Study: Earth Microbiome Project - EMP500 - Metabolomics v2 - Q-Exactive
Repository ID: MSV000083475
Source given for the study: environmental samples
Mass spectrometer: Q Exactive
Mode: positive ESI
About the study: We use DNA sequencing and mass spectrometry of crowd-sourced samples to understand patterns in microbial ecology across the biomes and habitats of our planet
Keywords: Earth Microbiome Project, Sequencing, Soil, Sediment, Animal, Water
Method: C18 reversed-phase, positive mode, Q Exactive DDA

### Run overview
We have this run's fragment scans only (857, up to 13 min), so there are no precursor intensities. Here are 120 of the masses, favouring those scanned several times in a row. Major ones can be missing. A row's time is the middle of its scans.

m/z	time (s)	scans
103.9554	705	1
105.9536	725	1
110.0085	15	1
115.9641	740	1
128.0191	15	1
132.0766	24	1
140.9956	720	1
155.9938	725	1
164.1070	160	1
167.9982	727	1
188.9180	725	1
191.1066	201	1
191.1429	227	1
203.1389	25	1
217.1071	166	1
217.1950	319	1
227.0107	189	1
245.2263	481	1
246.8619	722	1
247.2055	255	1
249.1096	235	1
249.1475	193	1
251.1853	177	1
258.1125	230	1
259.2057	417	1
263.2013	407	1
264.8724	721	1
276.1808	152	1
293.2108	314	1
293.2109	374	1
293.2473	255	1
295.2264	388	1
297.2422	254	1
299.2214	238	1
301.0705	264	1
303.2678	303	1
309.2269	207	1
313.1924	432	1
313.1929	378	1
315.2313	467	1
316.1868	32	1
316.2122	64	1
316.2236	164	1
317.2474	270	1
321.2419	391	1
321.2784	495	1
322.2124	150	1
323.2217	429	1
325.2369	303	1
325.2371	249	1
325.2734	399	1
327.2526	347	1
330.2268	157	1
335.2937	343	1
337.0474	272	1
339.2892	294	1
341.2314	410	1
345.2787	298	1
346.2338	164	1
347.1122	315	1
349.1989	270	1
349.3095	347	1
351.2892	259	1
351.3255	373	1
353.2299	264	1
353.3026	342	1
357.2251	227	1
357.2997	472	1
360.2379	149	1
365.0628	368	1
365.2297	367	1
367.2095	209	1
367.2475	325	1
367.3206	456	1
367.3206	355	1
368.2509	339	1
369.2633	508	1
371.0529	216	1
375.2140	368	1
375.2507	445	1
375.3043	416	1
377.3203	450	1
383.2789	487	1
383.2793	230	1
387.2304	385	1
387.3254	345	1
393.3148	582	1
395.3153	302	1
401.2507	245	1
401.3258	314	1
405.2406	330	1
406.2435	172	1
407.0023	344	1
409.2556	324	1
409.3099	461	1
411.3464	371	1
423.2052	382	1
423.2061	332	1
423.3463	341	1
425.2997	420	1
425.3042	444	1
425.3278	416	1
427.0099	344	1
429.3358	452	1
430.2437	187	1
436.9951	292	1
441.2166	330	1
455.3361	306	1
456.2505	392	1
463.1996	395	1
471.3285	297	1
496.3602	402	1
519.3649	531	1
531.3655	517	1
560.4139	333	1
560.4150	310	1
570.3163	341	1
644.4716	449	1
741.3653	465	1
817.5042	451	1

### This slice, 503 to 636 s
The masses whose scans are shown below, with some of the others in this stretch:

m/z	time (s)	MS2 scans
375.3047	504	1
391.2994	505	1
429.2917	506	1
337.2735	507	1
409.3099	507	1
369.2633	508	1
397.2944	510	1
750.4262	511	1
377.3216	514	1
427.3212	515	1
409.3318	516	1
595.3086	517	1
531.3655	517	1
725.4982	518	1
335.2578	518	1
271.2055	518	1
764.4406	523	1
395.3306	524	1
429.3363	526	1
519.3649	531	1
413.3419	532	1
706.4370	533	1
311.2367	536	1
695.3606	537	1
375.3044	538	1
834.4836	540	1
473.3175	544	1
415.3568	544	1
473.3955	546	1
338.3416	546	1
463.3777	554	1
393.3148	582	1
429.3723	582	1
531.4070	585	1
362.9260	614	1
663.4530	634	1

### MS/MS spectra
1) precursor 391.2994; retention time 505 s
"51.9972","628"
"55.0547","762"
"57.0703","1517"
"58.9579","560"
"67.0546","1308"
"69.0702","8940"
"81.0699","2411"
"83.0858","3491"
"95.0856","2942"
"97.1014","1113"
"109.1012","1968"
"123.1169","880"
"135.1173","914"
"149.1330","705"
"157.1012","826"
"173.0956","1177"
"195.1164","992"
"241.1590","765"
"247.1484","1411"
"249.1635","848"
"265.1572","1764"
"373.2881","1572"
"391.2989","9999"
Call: The ion is C28H39O+.
Annotated peaks:
391.2989 precursor
373.2881 C28H37+
249.1635 C19H21+
247.1484 C19H19+
241.1590 C17H21O+
195.1164 C15H15+
173.0956 C12H13O+
157.1012 C12H13+
149.1330 C11H17+
109.1012 C8H13+
97.1014 C7H13+
95.0856 C7H11+
83.0858 C6H11+
81.0699 C6H9+
69.0702 C5H9+
67.0546 C5H7+
57.0703 C4H9+
55.0547 C4H7+

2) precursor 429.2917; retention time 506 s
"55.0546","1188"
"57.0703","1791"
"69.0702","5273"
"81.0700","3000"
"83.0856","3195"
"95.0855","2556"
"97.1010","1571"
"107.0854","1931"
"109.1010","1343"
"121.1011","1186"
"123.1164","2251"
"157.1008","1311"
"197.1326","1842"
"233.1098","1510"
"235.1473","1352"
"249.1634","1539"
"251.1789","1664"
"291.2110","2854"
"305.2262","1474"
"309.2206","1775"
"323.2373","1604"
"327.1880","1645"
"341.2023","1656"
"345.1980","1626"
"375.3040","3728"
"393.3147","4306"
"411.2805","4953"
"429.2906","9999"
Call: Losses from the precursor: H2O to 411.2805, HCl to 393.3147. By mass alone: 157.1008 C12H13+, 109.1010 C8H13+, 107.0854 C8H11+, 97.1010 C7H13+, 95.0855 C7H11+, 83.0856 C6H11+, 81.0700 C6H9+, 69.0702 C5H9+, 57.0703 C4H9+, 55.0546 C4H7+. Candidate ion formulas, none certain: C28H42ClO+ 0.49.

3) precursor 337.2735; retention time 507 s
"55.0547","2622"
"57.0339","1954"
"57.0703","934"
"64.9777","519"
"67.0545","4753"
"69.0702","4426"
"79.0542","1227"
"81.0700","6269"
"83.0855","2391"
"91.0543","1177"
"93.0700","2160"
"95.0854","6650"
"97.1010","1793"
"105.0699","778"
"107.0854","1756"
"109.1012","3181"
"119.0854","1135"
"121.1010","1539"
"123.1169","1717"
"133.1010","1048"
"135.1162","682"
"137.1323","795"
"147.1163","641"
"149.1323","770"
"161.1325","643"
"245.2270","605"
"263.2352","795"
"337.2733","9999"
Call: The ion is C21H37O3+.
Annotated peaks:
337.2733 precursor
245.2270 C18H29+
149.1323 C11H17+
137.1323 C10H17+
119.0854 C9H11+
109.1012 C8H13+
107.0854 C8H11+
105.0699 C8H9+
97.1010 C7H13+
95.0854 C7H11+
93.0700 C7H9+
91.0543 C7H7+
83.0855 C6H11+
81.0700 C6H9+
79.0542 C6H7+
69.0702 C5H9+
67.0545 C5H7+
57.0703 C4H9+
57.0339 C3H5O+
55.0547 C4H7+

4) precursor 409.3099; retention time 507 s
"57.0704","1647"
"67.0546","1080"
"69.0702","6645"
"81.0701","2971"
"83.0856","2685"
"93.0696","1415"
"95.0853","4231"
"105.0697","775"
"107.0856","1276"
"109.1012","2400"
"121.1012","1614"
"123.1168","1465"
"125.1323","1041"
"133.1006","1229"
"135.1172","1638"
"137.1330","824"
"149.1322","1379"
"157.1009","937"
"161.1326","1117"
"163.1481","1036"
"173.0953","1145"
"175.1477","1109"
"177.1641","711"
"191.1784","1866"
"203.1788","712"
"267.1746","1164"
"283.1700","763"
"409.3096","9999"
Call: The ion is C28H41O2+. Class: Steroids and steroid derivatives.
Annotated peaks:
409.3096 precursor
283.1700 C19H23O2+
267.1746 C19H23O+
203.1788 C15H23+
191.1784 C14H23+
177.1641 C13H21+
175.1477 C13H19+
173.0953 C12H13O+
163.1481 C12H19+
157.1009 C12H13+
149.1322 C11H17+
137.1330 C10H17+
125.1323 C9H17+
109.1012 C8H13+
107.0856 C8H11+
105.0697 C8H9+
95.0853 C7H11+
93.0696 C7H9+
83.0856 C6H11+
81.0701 C6H9+
69.0702 C5H9+
67.0546 C5H7+
57.0704 C4H9+

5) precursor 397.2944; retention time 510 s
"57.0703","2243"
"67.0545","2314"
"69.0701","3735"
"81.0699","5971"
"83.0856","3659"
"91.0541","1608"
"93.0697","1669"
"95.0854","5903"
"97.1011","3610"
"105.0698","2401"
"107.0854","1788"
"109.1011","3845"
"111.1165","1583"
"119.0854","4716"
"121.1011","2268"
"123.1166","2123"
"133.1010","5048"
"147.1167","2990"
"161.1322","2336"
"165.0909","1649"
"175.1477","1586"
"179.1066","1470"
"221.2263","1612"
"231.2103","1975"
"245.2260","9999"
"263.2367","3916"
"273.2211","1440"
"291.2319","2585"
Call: Tentative composition C23H41O5+.
Annotated peaks:
291.2319 C19H31O2+
263.2367 C18H31O+
245.2260 C18H29+
231.2103 C17H27+
221.2263 C16H29+
179.1066 C11H15O2+
175.1477 C13H19+
165.0909 C10H13O2+
119.0854 C9H11+
111.1165 C8H15+
109.1011 C8H13+
107.0854 C8H11+
105.0698 C8H9+
97.1011 C7H13+
95.0854 C7H11+
93.0697 C7H9+
91.0541 C7H7+
83.0856 C6H11+
81.0699 C6H9+
69.0701 C5H9+
67.0545 C5H7+
57.0703 C4H9+

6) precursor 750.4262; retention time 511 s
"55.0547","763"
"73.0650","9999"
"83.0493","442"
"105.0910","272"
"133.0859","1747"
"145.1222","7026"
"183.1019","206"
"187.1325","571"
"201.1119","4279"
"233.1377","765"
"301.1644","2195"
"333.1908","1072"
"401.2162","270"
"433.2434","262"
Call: Candidate ion formulas, none certain: C36H64NO15+ 0.62. If right, neutral C36H60O15, [M+NH4]+. Assuming C36H64NO15+: peaks explained: 333.1908 C16H29O7+, 301.1644 C15H25O6+, 233.1377 C11H21O5+, 201.1119 C10H17O4+, 187.1325 C10H19O3+, 145.1222 C8H17O2+, 83.0493 C5H7O+, 73.0650 C4H9O+, 55.0547 C4H7+.

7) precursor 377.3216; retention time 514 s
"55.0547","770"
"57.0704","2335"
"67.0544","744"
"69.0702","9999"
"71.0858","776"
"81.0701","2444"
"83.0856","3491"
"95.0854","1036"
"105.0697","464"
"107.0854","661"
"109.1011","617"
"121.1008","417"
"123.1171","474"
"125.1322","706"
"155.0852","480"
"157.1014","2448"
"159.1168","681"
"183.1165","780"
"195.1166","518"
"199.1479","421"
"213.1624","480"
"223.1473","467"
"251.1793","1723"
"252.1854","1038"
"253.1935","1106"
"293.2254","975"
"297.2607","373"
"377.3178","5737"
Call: The ion is C28H41+. Class: Steroids and steroid derivatives.
Annotated peaks:
377.3178 precursor
293.2254 C22H29+
251.1793 C19H23+
223.1473 C17H19+
199.1479 C15H19+
195.1166 C15H15+
183.1165 C14H15+
159.1168 C12H15+
157.1014 C12H13+
155.0852 C12H11+
125.1322 C9H17+
109.1011 C8H13+
107.0854 C8H11+
105.0697 C8H9+
95.0854 C7H11+
83.0856 C6H11+
81.0701 C6H9+
71.0858 C5H11+
69.0702 C5H9+
67.0544 C5H7+
57.0704 C4H9+
55.0547 C4H7+

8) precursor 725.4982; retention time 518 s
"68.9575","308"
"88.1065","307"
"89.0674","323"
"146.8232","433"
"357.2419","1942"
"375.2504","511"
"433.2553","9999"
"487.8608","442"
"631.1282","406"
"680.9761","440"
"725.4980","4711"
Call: Tentative composition C44H69O8+. This ion alone may not settle the call.

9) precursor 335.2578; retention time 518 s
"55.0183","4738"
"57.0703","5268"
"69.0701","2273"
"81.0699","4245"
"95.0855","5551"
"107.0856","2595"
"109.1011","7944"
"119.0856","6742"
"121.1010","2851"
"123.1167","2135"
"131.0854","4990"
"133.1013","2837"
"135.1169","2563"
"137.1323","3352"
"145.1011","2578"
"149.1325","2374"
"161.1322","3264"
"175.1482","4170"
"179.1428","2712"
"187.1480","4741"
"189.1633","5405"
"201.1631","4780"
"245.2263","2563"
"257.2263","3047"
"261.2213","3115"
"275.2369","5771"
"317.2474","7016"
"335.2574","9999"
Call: The ion is C21H35O3+.
Annotated peaks:
335.2574 precursor
317.2474 C21H33O2+
275.2369 C19H31O+
261.2213 C18H29O+
257.2263 C19H29+
245.2263 C18H29+
201.1631 C15H21+
189.1633 C14H21+
187.1480 C14H19+
179.1428 C12H19O+
175.1482 C13H19+
149.1325 C11H17+
137.1323 C10H17+
119.0856 C9H11+
109.1011 C8H13+
107.0856 C8H11+
95.0855 C7H11+
81.0699 C6H9+
69.0701 C5H9+
57.0703 C4H9+
55.0183 C3H3O+

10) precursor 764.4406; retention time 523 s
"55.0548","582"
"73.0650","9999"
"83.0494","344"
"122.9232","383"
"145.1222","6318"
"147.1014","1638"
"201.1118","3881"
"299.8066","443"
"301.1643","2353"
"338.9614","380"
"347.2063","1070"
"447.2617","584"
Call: By mass alone: 147.1014 C7H15O3+, 145.1222 C8H17O2+, 73.0650 C4H9O+.

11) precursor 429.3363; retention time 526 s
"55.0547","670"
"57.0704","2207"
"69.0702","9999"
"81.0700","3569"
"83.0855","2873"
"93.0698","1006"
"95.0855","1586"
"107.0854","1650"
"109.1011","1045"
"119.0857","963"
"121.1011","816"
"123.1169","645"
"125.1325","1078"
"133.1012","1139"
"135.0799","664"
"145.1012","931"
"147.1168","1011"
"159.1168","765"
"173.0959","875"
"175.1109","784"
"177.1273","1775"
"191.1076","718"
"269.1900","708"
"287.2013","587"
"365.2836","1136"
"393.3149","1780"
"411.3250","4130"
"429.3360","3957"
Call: Tentative: Ergosterol peroxide (C28H44O3, [M+H]+), C1CC2(C)C3CCC4(C)C(C(C)C=CC(C)C(C)C)CCC4C34C=CC2(CC1O)OO4, or a close isomer. (Steroids and steroid derivatives).
Annotated peaks:
429.3360 precursor
411.3250 C28H43O2+
393.3149 C28H41O+
287.2013 C19H27O2+
269.1900 C19H25O+
175.1109 C12H15O+
159.1168 C12H15+
125.1325 C9H17+
119.0857 C9H11+
109.1011 C8H13+
107.0854 C8H11+
95.0855 C7H11+
93.0698 C7H9+
83.0855 C6H11+
81.0700 C6H9+
69.0702 C5H9+
57.0704 C4H9+
55.0547 C4H7+

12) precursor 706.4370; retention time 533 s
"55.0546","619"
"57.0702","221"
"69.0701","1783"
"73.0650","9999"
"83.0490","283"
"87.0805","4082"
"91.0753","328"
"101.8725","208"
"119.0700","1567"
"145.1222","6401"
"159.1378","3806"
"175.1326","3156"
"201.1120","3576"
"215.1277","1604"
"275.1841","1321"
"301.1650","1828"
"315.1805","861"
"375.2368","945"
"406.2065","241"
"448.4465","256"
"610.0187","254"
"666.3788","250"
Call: Candidate ion formulas, none certain: C35H64NO13+ 0.78. If right, neutral C35H60O13, [M+NH4]+. Assuming C35H64NO13+: assigned ions: 375.2368 C19H35O7+, 315.1805 C16H27O6+, 301.1650 C15H25O6+, 215.1277 C11H19O4+, 201.1120 C10H17O4+, 175.1326 C9H19O3+, 159.1378 C9H19O2+, 145.1222 C8H17O2+, 119.0700 C5H11O3+, 87.0805 C5H11O+, 73.0650 C4H9O+, 69.0701 C5H9+, 55.0546 C4H7+.

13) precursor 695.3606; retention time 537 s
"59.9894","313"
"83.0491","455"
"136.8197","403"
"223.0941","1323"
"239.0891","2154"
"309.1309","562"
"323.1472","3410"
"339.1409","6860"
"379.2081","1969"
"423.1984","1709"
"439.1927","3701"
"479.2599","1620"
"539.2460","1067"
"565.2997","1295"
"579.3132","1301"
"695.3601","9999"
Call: Candidate ion formulas, none certain: C34H56NaO13+ 0.56. If right, neutral C34H56O13, [M+Na]+. Assuming C34H56NaO13+: assigned ions: 579.3132 C29H48NaO10+, 539.2460 C25H40NaO11+, 479.2599 C24H40NaO8+, 439.1927 C20H32NaO9+, 423.1984 C20H32NaO8+, 379.2081 C19H32NaO6+, 339.1409 C15H24NaO7+, 323.1472 C15H24NaO6+, 309.1309 C14H22NaO6+, 239.0891 C10H16NaO5+, 223.0941 C10H16NaO4+, 83.0491 C5H7O+.

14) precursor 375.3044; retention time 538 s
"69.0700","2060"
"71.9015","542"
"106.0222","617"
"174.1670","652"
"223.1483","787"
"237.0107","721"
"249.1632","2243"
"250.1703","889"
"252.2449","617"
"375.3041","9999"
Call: Tentative composition C28H39+.
Annotated peaks:
375.3041 precursor
249.1632 C19H21+
223.1483 C17H19+
69.0700 C5H9+

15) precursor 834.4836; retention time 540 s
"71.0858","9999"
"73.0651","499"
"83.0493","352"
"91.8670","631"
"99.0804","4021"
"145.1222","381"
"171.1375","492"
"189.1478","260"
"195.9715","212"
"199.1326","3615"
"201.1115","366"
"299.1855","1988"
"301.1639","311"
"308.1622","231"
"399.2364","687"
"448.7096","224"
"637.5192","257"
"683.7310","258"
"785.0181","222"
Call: By mass alone: 99.0804 C6H11O+, 71.0858 C5H11+.

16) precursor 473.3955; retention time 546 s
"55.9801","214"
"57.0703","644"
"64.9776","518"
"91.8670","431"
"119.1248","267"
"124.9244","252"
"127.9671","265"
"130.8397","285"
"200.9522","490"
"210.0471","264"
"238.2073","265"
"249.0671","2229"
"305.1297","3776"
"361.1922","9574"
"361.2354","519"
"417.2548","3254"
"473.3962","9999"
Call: Tentative composition C29H54NaO3+. This ion alone may not settle the call. Much of the strong signal is not assigned to this ion.

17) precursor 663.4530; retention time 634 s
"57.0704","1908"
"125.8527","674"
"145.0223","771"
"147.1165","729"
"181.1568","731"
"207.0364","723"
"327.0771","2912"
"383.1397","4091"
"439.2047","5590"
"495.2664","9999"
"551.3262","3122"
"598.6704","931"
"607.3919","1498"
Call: Losses from the precursor: C4H8 to 607.3919.

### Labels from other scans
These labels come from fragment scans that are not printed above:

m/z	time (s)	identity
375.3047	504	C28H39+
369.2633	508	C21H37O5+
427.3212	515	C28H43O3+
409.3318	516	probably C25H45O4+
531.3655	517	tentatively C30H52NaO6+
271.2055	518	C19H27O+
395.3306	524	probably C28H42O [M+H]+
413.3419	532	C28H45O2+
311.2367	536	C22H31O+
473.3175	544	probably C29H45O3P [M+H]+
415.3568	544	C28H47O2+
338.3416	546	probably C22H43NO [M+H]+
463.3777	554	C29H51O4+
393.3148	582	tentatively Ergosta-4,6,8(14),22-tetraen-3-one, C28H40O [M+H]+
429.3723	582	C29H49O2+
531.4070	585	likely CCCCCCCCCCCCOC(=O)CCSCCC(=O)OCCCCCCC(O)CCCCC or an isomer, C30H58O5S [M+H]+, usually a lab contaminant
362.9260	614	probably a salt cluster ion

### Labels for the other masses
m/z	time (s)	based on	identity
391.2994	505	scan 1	C28H39O+
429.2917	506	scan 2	unknown
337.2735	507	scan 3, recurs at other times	C21H37O3+ (perhaps background, or a peak's tail)
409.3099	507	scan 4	C28H41O2+
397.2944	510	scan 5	tentatively C23H41O5+
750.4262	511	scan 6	unknown
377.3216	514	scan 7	C28H41+
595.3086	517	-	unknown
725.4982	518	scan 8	tentatively C44H69O8+
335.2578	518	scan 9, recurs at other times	C21H35O3+ (perhaps background, or a peak's tail)
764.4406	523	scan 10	unknown
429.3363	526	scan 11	tentatively Ergosterol peroxide or an isomer, C28H44O3 [M+H]+
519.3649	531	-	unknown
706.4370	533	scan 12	unknown
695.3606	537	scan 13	unknown
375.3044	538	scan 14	tentatively C28H39+
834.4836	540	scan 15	unknown
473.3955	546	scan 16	tentatively C29H54NaO3+ (the spectrum may be mixed)
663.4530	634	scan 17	unknown